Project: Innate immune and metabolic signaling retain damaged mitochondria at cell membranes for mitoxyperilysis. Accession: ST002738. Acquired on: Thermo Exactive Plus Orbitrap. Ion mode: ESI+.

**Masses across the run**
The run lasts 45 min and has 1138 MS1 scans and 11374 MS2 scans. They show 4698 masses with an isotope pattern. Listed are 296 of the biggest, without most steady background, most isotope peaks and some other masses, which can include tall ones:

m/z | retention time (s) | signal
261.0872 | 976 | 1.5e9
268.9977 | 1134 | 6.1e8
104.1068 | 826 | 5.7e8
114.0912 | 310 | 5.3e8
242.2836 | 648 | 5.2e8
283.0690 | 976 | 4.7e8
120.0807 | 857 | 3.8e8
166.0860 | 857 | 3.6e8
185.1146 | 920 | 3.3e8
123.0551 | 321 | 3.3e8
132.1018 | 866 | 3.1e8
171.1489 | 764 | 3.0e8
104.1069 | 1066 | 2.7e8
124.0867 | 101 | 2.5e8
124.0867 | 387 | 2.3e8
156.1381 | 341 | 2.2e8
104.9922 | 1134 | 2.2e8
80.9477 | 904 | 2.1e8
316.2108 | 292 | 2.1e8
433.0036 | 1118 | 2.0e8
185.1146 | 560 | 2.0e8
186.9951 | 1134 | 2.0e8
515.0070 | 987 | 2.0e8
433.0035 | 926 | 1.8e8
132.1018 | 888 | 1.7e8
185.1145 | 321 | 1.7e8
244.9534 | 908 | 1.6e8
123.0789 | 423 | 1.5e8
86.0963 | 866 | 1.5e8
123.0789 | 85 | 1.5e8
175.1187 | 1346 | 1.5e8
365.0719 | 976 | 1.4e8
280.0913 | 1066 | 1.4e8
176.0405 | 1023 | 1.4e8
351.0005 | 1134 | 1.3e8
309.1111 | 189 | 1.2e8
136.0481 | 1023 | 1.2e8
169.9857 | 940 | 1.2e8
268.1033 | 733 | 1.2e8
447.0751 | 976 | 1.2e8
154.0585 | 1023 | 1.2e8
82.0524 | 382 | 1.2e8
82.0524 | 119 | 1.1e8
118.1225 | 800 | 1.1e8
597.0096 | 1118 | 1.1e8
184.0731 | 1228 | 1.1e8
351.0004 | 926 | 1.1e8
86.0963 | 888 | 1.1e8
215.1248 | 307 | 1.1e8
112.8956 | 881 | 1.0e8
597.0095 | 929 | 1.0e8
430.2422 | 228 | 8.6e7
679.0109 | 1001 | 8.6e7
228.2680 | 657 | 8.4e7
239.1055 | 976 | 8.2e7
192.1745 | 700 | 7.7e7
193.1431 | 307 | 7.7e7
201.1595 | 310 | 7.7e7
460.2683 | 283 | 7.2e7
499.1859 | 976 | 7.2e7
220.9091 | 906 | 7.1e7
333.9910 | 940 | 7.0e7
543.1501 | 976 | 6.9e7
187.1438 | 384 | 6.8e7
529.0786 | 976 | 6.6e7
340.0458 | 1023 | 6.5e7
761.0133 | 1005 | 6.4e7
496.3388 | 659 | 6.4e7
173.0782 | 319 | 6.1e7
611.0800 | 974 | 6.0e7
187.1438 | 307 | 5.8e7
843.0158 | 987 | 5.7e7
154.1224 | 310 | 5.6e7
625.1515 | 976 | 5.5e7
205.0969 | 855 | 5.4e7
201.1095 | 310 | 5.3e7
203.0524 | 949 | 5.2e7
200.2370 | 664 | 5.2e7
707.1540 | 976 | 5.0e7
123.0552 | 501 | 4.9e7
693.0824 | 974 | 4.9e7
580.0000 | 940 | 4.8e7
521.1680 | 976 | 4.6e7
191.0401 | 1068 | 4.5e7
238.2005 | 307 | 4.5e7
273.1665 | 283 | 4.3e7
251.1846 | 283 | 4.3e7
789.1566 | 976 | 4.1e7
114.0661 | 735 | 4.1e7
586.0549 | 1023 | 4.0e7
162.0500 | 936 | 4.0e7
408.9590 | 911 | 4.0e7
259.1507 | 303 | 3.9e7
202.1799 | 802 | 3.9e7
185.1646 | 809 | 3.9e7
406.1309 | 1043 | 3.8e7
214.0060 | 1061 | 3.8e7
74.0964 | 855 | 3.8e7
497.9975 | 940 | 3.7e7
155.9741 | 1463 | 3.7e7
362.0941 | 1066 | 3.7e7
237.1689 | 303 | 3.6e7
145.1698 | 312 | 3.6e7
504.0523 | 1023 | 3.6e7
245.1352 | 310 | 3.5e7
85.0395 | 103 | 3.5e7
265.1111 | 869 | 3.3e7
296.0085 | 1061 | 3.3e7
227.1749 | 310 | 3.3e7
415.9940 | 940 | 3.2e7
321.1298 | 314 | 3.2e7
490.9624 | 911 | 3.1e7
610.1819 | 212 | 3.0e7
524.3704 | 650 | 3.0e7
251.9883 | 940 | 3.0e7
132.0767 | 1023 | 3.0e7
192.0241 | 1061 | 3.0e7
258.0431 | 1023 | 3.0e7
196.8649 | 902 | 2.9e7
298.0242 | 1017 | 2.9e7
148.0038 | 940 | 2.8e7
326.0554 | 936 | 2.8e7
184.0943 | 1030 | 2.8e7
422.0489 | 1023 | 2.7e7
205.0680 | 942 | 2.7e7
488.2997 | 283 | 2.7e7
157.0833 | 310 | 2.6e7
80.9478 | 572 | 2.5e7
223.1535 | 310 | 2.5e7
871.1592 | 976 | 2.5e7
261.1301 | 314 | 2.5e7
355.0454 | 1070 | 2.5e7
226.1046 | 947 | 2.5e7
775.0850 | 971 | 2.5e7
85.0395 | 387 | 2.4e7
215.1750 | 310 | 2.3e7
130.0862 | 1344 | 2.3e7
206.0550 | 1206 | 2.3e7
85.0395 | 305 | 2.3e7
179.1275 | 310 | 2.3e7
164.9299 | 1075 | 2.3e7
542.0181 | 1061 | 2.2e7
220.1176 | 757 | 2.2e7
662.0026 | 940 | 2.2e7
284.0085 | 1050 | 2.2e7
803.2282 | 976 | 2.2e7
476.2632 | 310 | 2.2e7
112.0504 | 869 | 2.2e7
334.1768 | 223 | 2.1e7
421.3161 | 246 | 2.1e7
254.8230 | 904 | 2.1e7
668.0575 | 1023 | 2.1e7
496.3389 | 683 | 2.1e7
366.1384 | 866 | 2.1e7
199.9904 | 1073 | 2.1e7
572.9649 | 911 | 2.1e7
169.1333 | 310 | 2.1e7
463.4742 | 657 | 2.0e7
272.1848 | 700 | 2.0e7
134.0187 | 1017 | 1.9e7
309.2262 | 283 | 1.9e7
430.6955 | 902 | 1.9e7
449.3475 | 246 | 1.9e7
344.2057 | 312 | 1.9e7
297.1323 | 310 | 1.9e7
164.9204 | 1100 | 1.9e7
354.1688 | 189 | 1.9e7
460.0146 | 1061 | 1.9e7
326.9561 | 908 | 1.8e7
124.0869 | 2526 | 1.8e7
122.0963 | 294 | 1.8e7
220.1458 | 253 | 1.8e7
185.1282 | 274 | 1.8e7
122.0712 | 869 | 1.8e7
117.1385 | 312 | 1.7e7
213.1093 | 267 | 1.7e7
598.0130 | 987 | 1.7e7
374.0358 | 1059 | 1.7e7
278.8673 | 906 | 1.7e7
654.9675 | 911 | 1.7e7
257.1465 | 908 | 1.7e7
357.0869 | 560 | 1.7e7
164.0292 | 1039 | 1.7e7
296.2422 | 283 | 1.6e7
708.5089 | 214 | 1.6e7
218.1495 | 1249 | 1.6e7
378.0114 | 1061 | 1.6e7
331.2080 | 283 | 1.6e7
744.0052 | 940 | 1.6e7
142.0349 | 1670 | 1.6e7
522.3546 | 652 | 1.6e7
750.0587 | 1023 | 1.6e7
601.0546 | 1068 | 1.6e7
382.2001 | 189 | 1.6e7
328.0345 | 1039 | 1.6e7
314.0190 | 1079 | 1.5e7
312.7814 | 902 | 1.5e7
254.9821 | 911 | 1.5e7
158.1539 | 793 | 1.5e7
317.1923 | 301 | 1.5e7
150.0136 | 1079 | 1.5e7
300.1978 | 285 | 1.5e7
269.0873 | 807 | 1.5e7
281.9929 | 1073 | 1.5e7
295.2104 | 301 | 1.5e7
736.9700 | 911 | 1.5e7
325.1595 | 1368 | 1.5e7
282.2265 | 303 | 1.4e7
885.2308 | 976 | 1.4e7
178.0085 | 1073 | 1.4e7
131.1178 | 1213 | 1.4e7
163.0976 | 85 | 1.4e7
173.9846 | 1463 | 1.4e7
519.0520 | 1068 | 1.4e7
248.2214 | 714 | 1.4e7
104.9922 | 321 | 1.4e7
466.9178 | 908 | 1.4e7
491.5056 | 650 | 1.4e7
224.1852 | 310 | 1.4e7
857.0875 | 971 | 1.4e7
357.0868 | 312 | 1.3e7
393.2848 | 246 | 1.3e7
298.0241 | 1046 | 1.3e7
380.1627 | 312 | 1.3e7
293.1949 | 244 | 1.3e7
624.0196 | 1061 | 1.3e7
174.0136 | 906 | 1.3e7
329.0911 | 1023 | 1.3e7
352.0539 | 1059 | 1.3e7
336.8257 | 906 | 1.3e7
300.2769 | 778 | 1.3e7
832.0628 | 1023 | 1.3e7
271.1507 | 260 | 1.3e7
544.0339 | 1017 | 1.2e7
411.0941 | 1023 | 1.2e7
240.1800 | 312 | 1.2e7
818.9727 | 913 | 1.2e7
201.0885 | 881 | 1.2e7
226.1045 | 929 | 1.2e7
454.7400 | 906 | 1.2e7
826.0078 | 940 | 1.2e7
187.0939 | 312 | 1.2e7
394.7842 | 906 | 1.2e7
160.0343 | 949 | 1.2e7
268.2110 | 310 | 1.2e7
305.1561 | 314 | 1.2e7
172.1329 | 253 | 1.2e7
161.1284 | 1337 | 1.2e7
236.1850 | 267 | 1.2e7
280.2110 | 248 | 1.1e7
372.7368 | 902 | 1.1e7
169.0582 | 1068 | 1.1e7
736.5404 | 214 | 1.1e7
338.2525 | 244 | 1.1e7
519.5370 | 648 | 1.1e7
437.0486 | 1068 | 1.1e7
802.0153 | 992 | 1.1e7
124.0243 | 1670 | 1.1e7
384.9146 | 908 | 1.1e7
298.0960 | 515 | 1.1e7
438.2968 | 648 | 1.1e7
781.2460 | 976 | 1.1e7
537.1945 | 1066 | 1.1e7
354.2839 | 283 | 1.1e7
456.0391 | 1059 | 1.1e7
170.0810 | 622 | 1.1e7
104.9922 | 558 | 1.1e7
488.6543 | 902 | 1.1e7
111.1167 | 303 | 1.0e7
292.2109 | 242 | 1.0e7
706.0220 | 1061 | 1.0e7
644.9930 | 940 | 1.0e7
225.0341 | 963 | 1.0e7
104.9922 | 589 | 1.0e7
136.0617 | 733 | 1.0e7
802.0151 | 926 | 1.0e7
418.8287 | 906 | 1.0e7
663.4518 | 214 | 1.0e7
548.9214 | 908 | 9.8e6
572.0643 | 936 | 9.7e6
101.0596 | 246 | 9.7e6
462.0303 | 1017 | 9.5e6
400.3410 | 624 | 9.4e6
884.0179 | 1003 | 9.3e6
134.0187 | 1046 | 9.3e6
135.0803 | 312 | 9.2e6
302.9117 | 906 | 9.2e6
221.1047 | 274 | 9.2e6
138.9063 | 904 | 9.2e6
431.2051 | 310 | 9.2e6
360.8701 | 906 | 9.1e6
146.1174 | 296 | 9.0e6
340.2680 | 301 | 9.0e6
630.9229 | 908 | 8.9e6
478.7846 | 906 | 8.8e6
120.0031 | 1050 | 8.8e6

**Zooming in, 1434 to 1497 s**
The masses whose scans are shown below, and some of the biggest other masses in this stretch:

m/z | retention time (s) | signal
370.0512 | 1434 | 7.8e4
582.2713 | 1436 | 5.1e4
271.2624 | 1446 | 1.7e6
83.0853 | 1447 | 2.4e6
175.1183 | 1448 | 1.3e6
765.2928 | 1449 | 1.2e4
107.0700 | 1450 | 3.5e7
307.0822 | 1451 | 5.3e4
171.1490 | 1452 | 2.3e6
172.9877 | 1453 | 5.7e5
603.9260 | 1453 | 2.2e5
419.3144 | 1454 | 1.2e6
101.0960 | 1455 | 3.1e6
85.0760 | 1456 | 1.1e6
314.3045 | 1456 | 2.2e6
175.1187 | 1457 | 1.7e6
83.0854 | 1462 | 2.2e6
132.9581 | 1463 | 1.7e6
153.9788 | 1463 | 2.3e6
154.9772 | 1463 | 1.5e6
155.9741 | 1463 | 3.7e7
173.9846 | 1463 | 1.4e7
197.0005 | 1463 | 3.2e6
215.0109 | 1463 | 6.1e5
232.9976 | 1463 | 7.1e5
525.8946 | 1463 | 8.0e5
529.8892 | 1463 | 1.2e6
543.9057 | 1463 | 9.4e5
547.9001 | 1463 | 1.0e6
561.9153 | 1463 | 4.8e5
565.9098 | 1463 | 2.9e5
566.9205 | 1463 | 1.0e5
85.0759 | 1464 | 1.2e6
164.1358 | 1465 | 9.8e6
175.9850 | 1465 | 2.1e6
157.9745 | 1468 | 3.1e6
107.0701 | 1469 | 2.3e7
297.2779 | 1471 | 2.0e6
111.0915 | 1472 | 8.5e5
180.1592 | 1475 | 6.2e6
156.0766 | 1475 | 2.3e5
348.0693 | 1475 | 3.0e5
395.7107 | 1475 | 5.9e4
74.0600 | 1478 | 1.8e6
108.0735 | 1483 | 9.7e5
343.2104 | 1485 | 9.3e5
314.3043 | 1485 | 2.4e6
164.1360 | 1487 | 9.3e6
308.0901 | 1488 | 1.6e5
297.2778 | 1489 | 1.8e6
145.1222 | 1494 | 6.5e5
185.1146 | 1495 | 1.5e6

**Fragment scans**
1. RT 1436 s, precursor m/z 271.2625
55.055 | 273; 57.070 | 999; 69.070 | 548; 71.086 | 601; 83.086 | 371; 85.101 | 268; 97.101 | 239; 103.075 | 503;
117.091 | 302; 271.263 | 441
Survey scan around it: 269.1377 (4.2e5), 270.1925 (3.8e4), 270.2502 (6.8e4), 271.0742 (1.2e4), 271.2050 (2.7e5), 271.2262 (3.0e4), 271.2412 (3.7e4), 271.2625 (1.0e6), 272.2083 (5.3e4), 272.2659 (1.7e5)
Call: Likely formula C17H34O2 ([M+H]+, ion C17H35O2+).
Peak assignments: 55.055 = C4H7+; 57.070 = C4H9+; 69.070 = C5H9+; 71.086 = C5H11+; 83.086 = C6H11+; 85.101 = C6H13+; 97.101 = C7H13+; 103.075 = C5H11O2+; 117.091 = C6H13O2+; 271.263 = precursor
Candidates for C17H34O2 [M+H]+, with the chance of each: Methyl hexadecanoate, CCCCCCCCCCCCCCCC(=O)OC, p=0.26; none of these, p=0.74

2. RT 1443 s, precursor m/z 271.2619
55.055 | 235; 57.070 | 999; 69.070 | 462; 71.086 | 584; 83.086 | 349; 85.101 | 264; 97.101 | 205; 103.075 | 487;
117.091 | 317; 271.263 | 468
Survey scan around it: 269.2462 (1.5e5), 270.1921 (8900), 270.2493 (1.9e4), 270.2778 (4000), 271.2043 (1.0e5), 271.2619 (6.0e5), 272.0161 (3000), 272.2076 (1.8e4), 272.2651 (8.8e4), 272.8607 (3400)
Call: Likely formula C17H34O2 ([M+H]+, ion C17H35O2+). Class: Fatty Acyls.
Peak assignments: 55.055 = C4H7+; 57.070 = C4H9+; 69.070 = C5H9+; 71.086 = C5H11+; 83.086 = C6H11+; 85.101 = C6H13+; 97.101 = C7H13+; 103.075 = C5H11O2+; 117.091 = C6H13O2+; 271.263 = precursor
Candidates for C17H34O2 [M+H]+, with the chance of each: Methyl hexadecanoate, CCCCCCCCCCCCCCCC(=O)OC, p=0.26; none of these, p=0.74

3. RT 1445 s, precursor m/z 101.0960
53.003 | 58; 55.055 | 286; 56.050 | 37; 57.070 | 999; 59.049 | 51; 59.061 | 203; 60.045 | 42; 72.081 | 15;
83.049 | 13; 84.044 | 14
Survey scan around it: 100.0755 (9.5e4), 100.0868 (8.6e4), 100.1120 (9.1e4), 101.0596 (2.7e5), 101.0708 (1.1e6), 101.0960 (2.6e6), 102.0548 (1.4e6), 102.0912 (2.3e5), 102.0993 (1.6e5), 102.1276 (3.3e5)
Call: Likely formula C6H12O ([M+H]+, ion C6H13O+).
Peak assignments: 55.055 = C4H7+; 57.070 = C4H9+; 59.049 = C3H7O+
Candidates, with the chance of each: n-Butyl vinyl ether, C=COCCCC as [M+H]+, p=0.16; 2-Butoxyethanol, CCCCOCCO as [M+H-H2O]+, p=0.04; 1-ethenoxy-2-methylpropane, C=COCC(C)C as [M+H]+, p=0.04; 3-methylpentanal, CCC(C)CC=O as [M+H]+, p=0.03; 3,3-Dimethylbutyraldehyde, CC(C)(C)CC=O as [M+H]+, p=0.03; none of these, p=0.70

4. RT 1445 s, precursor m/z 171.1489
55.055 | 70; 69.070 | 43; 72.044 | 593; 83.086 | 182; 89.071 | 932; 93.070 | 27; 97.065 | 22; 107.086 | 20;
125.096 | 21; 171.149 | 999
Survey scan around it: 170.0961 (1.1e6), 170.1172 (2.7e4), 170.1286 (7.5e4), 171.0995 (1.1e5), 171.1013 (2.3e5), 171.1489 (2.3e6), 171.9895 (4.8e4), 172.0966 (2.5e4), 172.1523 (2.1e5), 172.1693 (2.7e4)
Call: Likely formula C9H18N2O ([M+H]+, ion C9H19N2O+).
Peak assignments: 55.055 = C4H7+; 69.070 = C5H9+; 72.044 = C3H6NO+; 83.086 = C6H11+; 89.071 = C3H9N2O+; 171.149 = precursor
Candidates for C9H18N2O [M+H]+, with the chance of each: 3-Cyclohexyl-1,1-dimethylurea, CN(C)C(=O)NC1CCCCC1, p=0.50; none of these, p=0.50

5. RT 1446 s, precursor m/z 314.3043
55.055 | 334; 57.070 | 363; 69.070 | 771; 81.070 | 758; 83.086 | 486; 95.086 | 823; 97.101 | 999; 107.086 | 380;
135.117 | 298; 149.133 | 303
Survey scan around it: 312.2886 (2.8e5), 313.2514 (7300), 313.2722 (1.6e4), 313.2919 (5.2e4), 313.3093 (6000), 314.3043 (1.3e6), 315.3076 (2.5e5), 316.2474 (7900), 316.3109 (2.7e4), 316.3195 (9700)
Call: Likely formula C19H36O2 ([M+NH4]+, ion C19H40NO2+). Class: Fatty Acyls.
Peak assignments: 55.055 = C4H7+; 57.070 = C4H9+; 69.070 = C5H9+; 81.070 = C6H9+; 83.086 = C6H11+; 95.086 = C7H11+; 97.101 = C7H13+; 107.086 = C8H11+; 135.117 = C10H15+; 149.133 = C11H17+
Candidates for C19H36O2 [M+NH4]+, with the chance of each: heptadec-16-enyl acetate, C=CCCCCCCCCCCCCCCCOC(C)=O, p=0.08; Lactobacillic acid, CCCCCCC1CC1CCCCCCCCCC(=O)O, p=0.04; none of these, p=0.88

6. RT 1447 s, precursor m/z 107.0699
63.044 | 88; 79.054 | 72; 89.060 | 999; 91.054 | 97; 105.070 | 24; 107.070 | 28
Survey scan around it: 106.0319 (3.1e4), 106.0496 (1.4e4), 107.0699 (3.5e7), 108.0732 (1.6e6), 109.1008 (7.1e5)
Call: Likely Diethylene glycol, OCCOCCO (C4H10O3, [M+H]+).
Peak assignments: 63.044 = C2H7O2+; 89.060 = C4H9O2+; 107.070 = precursor
Candidates for C4H10O3 [M+H]+, with the chance of each: Diethylene glycol, OCCOCCO, p=0.71; none of these, p=0.29

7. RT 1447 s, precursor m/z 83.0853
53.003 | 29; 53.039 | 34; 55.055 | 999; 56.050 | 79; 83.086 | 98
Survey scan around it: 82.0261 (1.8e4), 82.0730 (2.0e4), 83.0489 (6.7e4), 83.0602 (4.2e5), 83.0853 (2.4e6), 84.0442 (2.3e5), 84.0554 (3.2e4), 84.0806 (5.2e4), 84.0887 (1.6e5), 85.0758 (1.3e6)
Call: Ion formula C6H11+; adduct and structure open. Possibly formed in the source.
Peak assignments: 55.055 = C4H7+; 83.086 = precursor

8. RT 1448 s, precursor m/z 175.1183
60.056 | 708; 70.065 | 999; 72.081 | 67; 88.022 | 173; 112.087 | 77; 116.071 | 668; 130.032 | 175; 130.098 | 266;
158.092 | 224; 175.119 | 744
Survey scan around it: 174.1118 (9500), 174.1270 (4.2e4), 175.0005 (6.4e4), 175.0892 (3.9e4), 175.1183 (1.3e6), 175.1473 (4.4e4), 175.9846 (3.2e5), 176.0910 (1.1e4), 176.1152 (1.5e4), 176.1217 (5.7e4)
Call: [M+H]+ of Arginine (C6H14N4O2); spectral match. N=C(N)NCCCC(N)C(=O)O Stereochemistry is not determined.
Peak assignments: 70.065 = C4H8N+; 72.081 = C4H10N+; 112.087 = C5H10N3+; 116.071 = C5H10NO2+; 130.098 = C5H12N3O+; 158.092 = C6H12N3O2+; 175.119 = precursor

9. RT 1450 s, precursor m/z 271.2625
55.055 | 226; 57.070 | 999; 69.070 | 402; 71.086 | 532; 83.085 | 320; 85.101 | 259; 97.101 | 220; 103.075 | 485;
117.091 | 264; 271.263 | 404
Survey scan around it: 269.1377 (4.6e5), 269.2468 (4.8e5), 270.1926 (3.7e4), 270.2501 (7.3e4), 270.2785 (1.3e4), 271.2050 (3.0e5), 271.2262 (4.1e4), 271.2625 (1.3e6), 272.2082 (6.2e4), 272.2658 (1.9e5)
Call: Likely formula C17H34O2 ([M+H]+, ion C17H35O2+).
Peak assignments: 55.055 = C4H7+; 57.070 = C4H9+; 69.070 = C5H9+; 71.086 = C5H11+; 83.085 = C6H11+; 85.101 = C6H13+; 97.101 = C7H13+; 103.075 = C5H11O2+; 117.091 = C6H13O2+; 271.263 = precursor
Candidates for C17H34O2 [M+H]+, with the chance of each: Methyl hexadecanoate, CCCCCCCCCCCCCCCC(=O)OC, p=0.26; none of these, p=0.74

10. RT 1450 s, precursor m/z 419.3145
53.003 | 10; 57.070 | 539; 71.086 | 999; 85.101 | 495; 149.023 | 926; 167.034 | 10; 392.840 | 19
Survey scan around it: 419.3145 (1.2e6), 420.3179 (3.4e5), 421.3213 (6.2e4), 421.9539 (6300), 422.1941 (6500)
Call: The ion is best explained as C26H43O4+.
Peak assignments: 57.070 = C4H9+; 71.086 = C5H11+; 85.101 = C6H13+; 149.023 = C8H5O3+

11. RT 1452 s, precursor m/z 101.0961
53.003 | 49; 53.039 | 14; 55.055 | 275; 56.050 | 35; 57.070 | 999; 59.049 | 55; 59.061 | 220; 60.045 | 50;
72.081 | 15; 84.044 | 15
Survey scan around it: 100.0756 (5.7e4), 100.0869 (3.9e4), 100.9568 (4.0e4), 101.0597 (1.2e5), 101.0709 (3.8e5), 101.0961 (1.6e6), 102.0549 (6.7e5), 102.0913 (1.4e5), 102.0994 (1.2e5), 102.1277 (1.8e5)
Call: Likely formula C6H12O ([M+H]+, ion C6H13O+). Class: Organooxygen compounds.
Peak assignments: 55.055 = C4H7+; 57.070 = C4H9+; 59.049 = C3H7O+
Candidates, with the chance of each: n-Butyl vinyl ether, C=COCCCC as [M+H]+, p=0.16; 2-Butoxyethanol, CCCCOCCO as [M+H-H2O]+, p=0.04; 1-ethenoxy-2-methylpropane, C=COCC(C)C as [M+H]+, p=0.04; 3-methylpentanal, CCC(C)CC=O as [M+H]+, p=0.03; 3,3-Dimethylbutyraldehyde, CC(C)(C)CC=O as [M+H]+, p=0.03; none of these, p=0.70

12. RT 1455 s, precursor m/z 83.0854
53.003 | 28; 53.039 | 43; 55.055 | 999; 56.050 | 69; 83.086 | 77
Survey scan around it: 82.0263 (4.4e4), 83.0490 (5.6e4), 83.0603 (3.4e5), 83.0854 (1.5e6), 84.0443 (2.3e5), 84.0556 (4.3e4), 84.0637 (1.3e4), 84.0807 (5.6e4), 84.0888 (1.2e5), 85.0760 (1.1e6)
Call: Ion formula C6H11+; adduct and structure open. Possibly formed in the source.
Peak assignments: 53.039 = C4H5+; 55.055 = C4H7+; 83.086 = precursor

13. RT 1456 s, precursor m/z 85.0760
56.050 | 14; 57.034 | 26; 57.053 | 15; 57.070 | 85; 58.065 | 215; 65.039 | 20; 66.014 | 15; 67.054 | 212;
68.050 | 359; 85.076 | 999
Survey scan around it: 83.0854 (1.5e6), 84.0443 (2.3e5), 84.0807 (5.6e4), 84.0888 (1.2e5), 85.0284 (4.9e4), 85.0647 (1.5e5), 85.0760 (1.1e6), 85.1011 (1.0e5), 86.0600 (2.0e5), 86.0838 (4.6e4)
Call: Likely formula C4H8N2 ([M+H]+, ion C4H9N2+).
Peak assignments: 58.065 = C3H8N+; 68.050 = C4H6N+; 85.076 = precursor
Candidates for C4H8N2 [M+H]+, with the chance of each: 4-aminobutanenitrile, N#CCCCN, p=0.11; none of these, p=0.89

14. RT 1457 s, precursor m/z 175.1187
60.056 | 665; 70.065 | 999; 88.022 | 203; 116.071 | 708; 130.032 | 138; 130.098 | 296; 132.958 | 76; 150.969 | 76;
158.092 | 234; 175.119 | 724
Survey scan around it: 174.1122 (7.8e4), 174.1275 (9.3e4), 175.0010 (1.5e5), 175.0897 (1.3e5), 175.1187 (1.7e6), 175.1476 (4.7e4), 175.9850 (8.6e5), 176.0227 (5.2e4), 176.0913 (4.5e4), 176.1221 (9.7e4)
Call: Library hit: Arginine; C6H14N4O2; [M+H]+; N=C(N)NCCCC(N)C(=O)O. No standard was run, so an isomer is possible.
Peak assignments: 70.065 = C4H8N+; 116.071 = C5H10NO2+; 130.098 = C5H12N3O+; 158.092 = C6H12N3O2+; 175.119 = precursor

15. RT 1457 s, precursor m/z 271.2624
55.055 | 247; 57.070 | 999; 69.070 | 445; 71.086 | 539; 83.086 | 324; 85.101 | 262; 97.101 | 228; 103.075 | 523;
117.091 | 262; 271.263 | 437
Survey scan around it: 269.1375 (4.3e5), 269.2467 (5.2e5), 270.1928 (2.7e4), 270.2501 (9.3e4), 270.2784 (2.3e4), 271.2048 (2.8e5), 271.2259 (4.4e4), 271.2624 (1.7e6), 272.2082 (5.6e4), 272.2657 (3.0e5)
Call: Likely formula C17H34O2 ([M+H]+, ion C17H35O2+).
Peak assignments: 55.055 = C4H7+; 57.070 = C4H9+; 69.070 = C5H9+; 71.086 = C5H11+; 83.086 = C6H11+; 85.101 = C6H13+; 97.101 = C7H13+; 103.075 = C5H11O2+; 117.091 = C6H13O2+; 271.263 = precursor
Candidates for C17H34O2 [M+H]+, with the chance of each: Methyl hexadecanoate, CCCCCCCCCCCCCCCC(=O)OC, p=0.26; none of these, p=0.74

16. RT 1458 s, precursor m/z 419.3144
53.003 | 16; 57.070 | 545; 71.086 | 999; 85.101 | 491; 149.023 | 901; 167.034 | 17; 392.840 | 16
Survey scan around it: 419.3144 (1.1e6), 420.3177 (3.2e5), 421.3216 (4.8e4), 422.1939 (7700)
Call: The ion is best explained as C26H43O4+.
Peak assignments: 57.070 = C4H9+; 71.086 = C5H11+; 85.101 = C6H13+; 149.023 = C8H5O3+

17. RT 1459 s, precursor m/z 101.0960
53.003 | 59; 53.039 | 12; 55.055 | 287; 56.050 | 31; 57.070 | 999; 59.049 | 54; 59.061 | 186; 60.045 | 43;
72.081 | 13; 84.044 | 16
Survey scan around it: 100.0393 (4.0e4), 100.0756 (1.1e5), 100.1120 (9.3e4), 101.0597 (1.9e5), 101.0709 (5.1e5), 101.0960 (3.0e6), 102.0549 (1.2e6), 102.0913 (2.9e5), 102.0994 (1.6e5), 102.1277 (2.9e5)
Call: Likely formula C6H12O ([M+H]+, ion C6H13O+). Class: Organooxygen compounds.
Peak assignments: 55.055 = C4H7+; 57.070 = C4H9+; 59.049 = C3H7O+
Candidates, with the chance of each: n-Butyl vinyl ether, C=COCCCC as [M+H]+, p=0.16; 2-Butoxyethanol, CCCCOCCO as [M+H-H2O]+, p=0.04; 1-ethenoxy-2-methylpropane, C=COCC(C)C as [M+H]+, p=0.04; 3-methylpentanal, CCC(C)CC=O as [M+H]+, p=0.03; 3,3-Dimethylbutyraldehyde, CC(C)(C)CC=O as [M+H]+, p=0.03; none of these, p=0.70

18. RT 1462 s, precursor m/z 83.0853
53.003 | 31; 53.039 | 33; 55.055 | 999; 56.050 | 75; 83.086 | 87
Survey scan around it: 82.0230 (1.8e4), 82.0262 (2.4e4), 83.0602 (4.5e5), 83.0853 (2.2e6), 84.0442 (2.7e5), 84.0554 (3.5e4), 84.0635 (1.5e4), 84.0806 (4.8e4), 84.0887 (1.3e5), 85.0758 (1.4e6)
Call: Ion formula C6H11+; adduct and structure open. Possibly formed in the source.
Peak assignments: 55.055 = C4H7+; 83.086 = precursor

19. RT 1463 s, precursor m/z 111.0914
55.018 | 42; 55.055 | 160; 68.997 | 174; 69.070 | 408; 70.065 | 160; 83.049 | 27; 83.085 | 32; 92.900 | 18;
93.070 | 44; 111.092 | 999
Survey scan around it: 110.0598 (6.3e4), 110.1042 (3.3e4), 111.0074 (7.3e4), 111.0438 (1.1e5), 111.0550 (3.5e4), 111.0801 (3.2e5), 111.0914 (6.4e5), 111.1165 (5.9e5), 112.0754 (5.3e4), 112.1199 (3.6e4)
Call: Ion formula C6H11N2+; adduct and structure open.
Peak assignments: 55.055 = C4H7+; 69.070 = C5H9+; 70.065 = C4H8N+; 111.092 = precursor

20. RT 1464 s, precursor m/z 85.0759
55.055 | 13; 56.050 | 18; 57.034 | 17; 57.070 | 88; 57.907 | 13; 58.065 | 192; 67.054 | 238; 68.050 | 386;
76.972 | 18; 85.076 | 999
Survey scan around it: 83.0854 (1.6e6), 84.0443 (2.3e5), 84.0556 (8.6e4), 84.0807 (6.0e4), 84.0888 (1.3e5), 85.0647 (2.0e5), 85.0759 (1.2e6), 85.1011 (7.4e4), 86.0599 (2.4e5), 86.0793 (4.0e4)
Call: Likely formula C4H8N2 ([M+H]+, ion C4H9N2+).
Peak assignments: 56.050 = C3H6N+; 58.065 = C3H8N+; 68.050 = C4H6N+; 85.076 = precursor
Candidates for C4H8N2 [M+H]+, with the chance of each: 4-aminobutanenitrile, N#CCCCN, p=0.11; none of these, p=0.89

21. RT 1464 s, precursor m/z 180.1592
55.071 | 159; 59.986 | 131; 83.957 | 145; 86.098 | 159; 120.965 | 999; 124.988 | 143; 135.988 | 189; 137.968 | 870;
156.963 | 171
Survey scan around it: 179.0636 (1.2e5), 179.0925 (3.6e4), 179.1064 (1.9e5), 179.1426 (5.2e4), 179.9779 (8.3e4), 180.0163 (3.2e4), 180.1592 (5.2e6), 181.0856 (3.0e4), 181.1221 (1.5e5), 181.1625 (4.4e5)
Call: Likely inorganic or metal-containing ion.

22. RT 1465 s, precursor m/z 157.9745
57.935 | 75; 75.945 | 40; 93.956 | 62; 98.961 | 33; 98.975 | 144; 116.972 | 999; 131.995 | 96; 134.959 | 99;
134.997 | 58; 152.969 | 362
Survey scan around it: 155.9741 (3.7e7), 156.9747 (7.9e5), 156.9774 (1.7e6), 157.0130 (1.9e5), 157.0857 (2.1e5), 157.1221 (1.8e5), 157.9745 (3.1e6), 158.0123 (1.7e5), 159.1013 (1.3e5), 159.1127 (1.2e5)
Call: Likely inorganic or metal-containing ion.

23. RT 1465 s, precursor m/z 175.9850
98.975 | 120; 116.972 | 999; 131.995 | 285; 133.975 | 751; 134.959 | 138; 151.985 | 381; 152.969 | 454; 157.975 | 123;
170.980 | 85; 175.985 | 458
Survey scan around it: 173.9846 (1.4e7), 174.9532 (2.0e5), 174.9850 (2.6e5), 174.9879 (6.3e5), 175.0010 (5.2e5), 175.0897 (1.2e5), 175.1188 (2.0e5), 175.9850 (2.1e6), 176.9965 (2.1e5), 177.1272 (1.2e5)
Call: Likely inorganic or metal-containing ion.

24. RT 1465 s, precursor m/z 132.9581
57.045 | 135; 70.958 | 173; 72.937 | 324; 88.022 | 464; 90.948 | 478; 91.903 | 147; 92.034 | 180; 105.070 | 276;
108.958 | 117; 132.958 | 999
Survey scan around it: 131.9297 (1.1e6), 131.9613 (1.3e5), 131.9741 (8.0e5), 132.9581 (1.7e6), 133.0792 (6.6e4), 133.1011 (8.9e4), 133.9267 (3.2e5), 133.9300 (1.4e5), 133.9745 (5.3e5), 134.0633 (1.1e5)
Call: Probably not a sample metabolite as such: iron adduct ion, FeC2H5O3+.

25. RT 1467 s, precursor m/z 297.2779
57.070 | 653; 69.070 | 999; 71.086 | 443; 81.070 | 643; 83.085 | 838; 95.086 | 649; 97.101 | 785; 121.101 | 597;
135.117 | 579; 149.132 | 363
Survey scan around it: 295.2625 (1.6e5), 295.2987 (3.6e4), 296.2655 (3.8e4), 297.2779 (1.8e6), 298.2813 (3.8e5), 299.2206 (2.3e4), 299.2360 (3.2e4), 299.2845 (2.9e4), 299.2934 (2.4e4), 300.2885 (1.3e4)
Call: Tentatively the lipid FA 18:1 methyl ester (C19H36O2, [M+H]+).
Peak assignments: 57.070 = C4H9+; 69.070 = C5H9+; 71.086 = C5H11+; 81.070 = C6H9+; 83.085 = C6H11+; 95.086 = C7H11+; 97.101 = C7H13+; 121.101 = C9H13+; 135.117 = C10H15+; 149.132 = C11H17+

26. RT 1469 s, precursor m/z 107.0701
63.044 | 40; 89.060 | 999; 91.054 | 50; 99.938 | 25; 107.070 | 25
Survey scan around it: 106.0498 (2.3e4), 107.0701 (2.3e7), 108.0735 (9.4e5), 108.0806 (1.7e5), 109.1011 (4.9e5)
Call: Likely Diethylene glycol, OCCOCCO (C4H10O3, [M+H]+).
Peak assignments: 63.044 = C2H7O2+; 89.060 = C4H9O2+; 107.070 = precursor
Candidates for C4H10O3 [M+H]+, with the chance of each: Diethylene glycol, OCCOCCO, p=0.71; none of these, p=0.29

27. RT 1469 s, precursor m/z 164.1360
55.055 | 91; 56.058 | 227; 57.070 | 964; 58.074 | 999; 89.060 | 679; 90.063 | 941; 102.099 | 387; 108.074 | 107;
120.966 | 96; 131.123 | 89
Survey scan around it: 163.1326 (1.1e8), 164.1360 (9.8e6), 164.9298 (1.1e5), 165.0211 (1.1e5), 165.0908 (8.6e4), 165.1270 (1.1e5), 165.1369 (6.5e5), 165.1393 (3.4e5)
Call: Precursor loses C4H8 to 108.074.

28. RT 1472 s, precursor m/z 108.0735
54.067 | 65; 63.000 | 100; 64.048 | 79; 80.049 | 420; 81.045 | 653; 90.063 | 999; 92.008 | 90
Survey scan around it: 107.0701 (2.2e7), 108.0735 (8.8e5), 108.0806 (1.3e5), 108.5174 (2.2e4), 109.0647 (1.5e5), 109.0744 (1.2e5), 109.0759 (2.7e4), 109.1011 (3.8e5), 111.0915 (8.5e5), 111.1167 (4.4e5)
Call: Best ion formula, uncertain: C4H11O3+. What was isolated is the M+1 isotope of that ion.

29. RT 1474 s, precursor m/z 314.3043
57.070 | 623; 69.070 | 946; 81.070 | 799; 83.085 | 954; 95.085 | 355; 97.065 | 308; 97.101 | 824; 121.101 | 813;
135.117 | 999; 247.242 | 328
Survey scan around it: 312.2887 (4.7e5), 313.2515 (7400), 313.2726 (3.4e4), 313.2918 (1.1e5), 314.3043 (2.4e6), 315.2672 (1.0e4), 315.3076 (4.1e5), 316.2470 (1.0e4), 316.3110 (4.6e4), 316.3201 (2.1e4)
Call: Ion formula C19H40NO2+; adduct and structure open.
Peak assignments: 57.070 = C4H9+; 69.070 = C5H9+; 81.070 = C6H9+; 83.085 = C6H11+; 95.085 = C7H11+; 97.065 = C6H9O+; 97.101 = C7H13+; 121.101 = C9H13+; 135.117 = C10H15+; 247.242 = C18H31+

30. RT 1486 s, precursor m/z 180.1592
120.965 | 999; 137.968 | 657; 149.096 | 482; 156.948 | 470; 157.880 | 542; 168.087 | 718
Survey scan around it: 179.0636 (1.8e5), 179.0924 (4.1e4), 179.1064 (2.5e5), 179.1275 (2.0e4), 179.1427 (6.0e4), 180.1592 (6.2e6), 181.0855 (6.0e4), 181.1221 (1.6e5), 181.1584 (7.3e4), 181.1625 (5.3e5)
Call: Likely inorganic or metal-containing ion. This scan alone may not settle the call.

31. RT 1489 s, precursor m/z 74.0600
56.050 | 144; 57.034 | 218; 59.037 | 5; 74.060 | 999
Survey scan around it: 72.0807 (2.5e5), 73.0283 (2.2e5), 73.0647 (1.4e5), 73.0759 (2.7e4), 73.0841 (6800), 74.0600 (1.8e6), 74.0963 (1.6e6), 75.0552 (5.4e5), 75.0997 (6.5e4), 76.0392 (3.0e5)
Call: Likely formula C3H7NO ([M+H]+, ion C3H8NO+).
Peak assignments: 56.050 = C3H6N+; 57.034 = C3H5O+; 74.060 = precursor
Candidates for C3H7NO [M+H]+, with the chance of each: Propanamide, CCC(N)=O, p=0.37; Aminoacetone, CC(=O)CN, p=0.20; none of these, p=0.43

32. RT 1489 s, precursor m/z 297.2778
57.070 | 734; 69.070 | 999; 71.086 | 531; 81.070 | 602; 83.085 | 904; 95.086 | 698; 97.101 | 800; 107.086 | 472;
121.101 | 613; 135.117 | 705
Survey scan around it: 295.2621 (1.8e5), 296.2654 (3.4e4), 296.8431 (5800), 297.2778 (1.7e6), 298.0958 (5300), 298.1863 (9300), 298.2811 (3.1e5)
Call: Tentatively the lipid FA 18:1 methyl ester (C19H36O2, [M+H]+).
Peak assignments: 57.070 = C4H9+; 69.070 = C5H9+; 71.086 = C5H11+; 81.070 = C6H9+; 83.085 = C6H11+; 95.086 = C7H11+; 97.101 = C7H13+; 107.086 = C8H11+; 121.101 = C9H13+; 135.117 = C10H15+

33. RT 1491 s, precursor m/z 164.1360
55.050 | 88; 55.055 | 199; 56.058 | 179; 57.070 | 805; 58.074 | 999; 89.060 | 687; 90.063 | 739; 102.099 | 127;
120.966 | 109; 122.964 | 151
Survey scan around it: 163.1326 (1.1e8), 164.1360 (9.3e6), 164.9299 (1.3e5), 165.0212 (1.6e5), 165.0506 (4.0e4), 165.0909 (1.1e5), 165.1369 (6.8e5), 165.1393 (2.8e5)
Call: Not annotated.

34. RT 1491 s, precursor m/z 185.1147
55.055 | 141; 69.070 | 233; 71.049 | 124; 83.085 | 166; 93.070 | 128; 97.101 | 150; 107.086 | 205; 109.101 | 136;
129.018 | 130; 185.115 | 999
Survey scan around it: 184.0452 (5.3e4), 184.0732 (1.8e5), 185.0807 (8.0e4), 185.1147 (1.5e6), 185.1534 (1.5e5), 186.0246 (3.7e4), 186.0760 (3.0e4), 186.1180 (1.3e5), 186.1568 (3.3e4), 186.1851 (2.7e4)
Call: Tentative formulas, best first: C8H18NaO3+ 0.29.

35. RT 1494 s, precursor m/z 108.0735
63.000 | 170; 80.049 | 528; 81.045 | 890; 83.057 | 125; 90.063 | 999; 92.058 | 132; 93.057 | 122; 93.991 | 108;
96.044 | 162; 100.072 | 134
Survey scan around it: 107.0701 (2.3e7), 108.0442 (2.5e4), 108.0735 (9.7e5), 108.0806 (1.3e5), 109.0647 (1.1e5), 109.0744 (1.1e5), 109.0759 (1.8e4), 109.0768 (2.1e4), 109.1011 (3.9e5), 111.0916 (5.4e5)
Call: Best ion formula, uncertain: C4H11O3+. What was isolated is the M+1 isotope of that ion.

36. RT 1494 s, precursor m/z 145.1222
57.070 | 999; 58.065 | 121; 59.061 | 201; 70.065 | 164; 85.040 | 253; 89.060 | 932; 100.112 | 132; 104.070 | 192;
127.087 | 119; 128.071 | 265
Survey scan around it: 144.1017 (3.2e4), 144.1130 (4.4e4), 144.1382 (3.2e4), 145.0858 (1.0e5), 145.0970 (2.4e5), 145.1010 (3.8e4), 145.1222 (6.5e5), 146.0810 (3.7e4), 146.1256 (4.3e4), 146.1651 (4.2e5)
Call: Precursor loses C4H8 to 89.060. By mass alone: 100.112 C6H14N+, 89.060 C4H9O2+, 70.065 C4H8N+, 57.070 C4H9+.

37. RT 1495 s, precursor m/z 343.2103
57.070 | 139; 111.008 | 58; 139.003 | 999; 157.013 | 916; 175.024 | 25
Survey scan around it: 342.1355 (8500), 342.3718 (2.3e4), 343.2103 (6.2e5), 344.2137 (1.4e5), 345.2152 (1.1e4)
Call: [M+H]+ of C18H30O6; a weak lead is tributyl (Z)-prop-1-ene-1,2,3-tricarboxylate, CCCCOC(=O)C=C(CC(=O)OCCCC)C(=O)OCCCC or something close to it.
Peak assignments: 57.070 = C4H9+; 111.008 = C5H3O3+; 157.013 = C6H5O5+

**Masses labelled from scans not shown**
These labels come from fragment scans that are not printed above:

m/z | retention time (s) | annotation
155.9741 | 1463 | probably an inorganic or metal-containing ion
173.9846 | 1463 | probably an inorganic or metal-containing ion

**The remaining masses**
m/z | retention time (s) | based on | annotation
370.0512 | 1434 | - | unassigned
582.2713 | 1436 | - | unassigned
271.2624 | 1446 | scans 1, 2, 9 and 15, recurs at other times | probably C17H34O2 [M+H]+ (perhaps background, or a peak's tail)
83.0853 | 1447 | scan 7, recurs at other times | C6H11+ (perhaps background, or a peak's tail)
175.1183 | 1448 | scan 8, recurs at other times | putatively Arginine, C6H14N4O2 [M+H]+ (perhaps background, or a peak's tail)
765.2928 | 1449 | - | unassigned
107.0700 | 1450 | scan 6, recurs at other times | likely Diethylene glycol, C4H10O3 [M+H]+, usually a lab contaminant (perhaps background, or a peak's tail)
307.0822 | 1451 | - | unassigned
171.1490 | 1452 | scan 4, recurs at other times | probably C9H18N2O [M+H]+ (perhaps background, or a peak's tail)
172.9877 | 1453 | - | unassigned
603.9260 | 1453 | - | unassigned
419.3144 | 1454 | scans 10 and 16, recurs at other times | C26H43O4+ (perhaps background, or a peak's tail)
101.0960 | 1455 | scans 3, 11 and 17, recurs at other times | probably C6H12O [M+H]+ (perhaps background, or a peak's tail)
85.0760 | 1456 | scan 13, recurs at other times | probably C4H8N2 [M+H]+ (perhaps background, or a peak's tail)
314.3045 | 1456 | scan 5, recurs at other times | probably C19H36O2 [M+NH4]+ (perhaps background, or a peak's tail)
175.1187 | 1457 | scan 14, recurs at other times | putatively Arginine, C6H14N4O2 [M+H]+ (perhaps background, or a peak's tail)
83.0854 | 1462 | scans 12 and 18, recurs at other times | C6H11+ (perhaps background, or a peak's tail)
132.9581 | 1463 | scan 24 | probably an iron adduct ion
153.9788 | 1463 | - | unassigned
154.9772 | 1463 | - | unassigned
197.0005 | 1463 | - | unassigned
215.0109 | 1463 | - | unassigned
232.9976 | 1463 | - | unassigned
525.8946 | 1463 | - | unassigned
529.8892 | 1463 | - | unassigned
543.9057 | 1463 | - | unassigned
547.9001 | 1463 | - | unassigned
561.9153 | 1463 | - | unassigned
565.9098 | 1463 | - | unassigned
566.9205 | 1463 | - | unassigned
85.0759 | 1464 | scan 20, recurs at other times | probably C4H8N2 [M+H]+ (perhaps background, or a peak's tail)
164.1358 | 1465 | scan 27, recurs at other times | unassigned (perhaps background, or a peak's tail)
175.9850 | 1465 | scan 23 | probably an inorganic or metal-containing ion
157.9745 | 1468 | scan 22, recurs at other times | probably an inorganic or metal-containing ion (perhaps background, or a peak's tail)
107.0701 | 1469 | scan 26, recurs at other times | likely Diethylene glycol, C4H10O3 [M+H]+, usually a lab contaminant (perhaps background, or a peak's tail)
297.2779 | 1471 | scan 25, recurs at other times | tentatively FA 18:1 methyl ester, C19H36O2 [M+H]+ (perhaps background, or a peak's tail)
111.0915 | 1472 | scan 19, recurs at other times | C6H11N2+ (perhaps background, or a peak's tail)
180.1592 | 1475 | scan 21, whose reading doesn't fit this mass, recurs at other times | unassigned (perhaps background, or a peak's tail)
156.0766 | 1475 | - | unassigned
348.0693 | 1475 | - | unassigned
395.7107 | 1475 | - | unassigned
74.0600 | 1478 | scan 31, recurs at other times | probably C3H7NO [M+H]+ (perhaps background, or a peak's tail)
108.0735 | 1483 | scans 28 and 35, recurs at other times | perhaps an isotope peak of C4H11O3+ (perhaps background, or a peak's tail)
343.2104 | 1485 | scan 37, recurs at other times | tentatively tributyl (Z)-prop-1-ene-1,2,3-tricarboxylate or an isomer, C18H30O6 [M+H]+, usually a lab contaminant (perhaps background, or a peak's tail)
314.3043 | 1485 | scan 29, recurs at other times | C19H40NO2+ (perhaps background, or a peak's tail)
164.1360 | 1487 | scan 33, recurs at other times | unassigned (perhaps background, or a peak's tail)
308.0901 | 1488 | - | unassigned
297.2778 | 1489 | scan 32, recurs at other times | tentatively FA 18:1 methyl ester, C19H36O2 [M+H]+ (perhaps background, or a peak's tail)
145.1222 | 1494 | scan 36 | unassigned
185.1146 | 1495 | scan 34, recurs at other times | unassigned (perhaps background, or a peak's tail)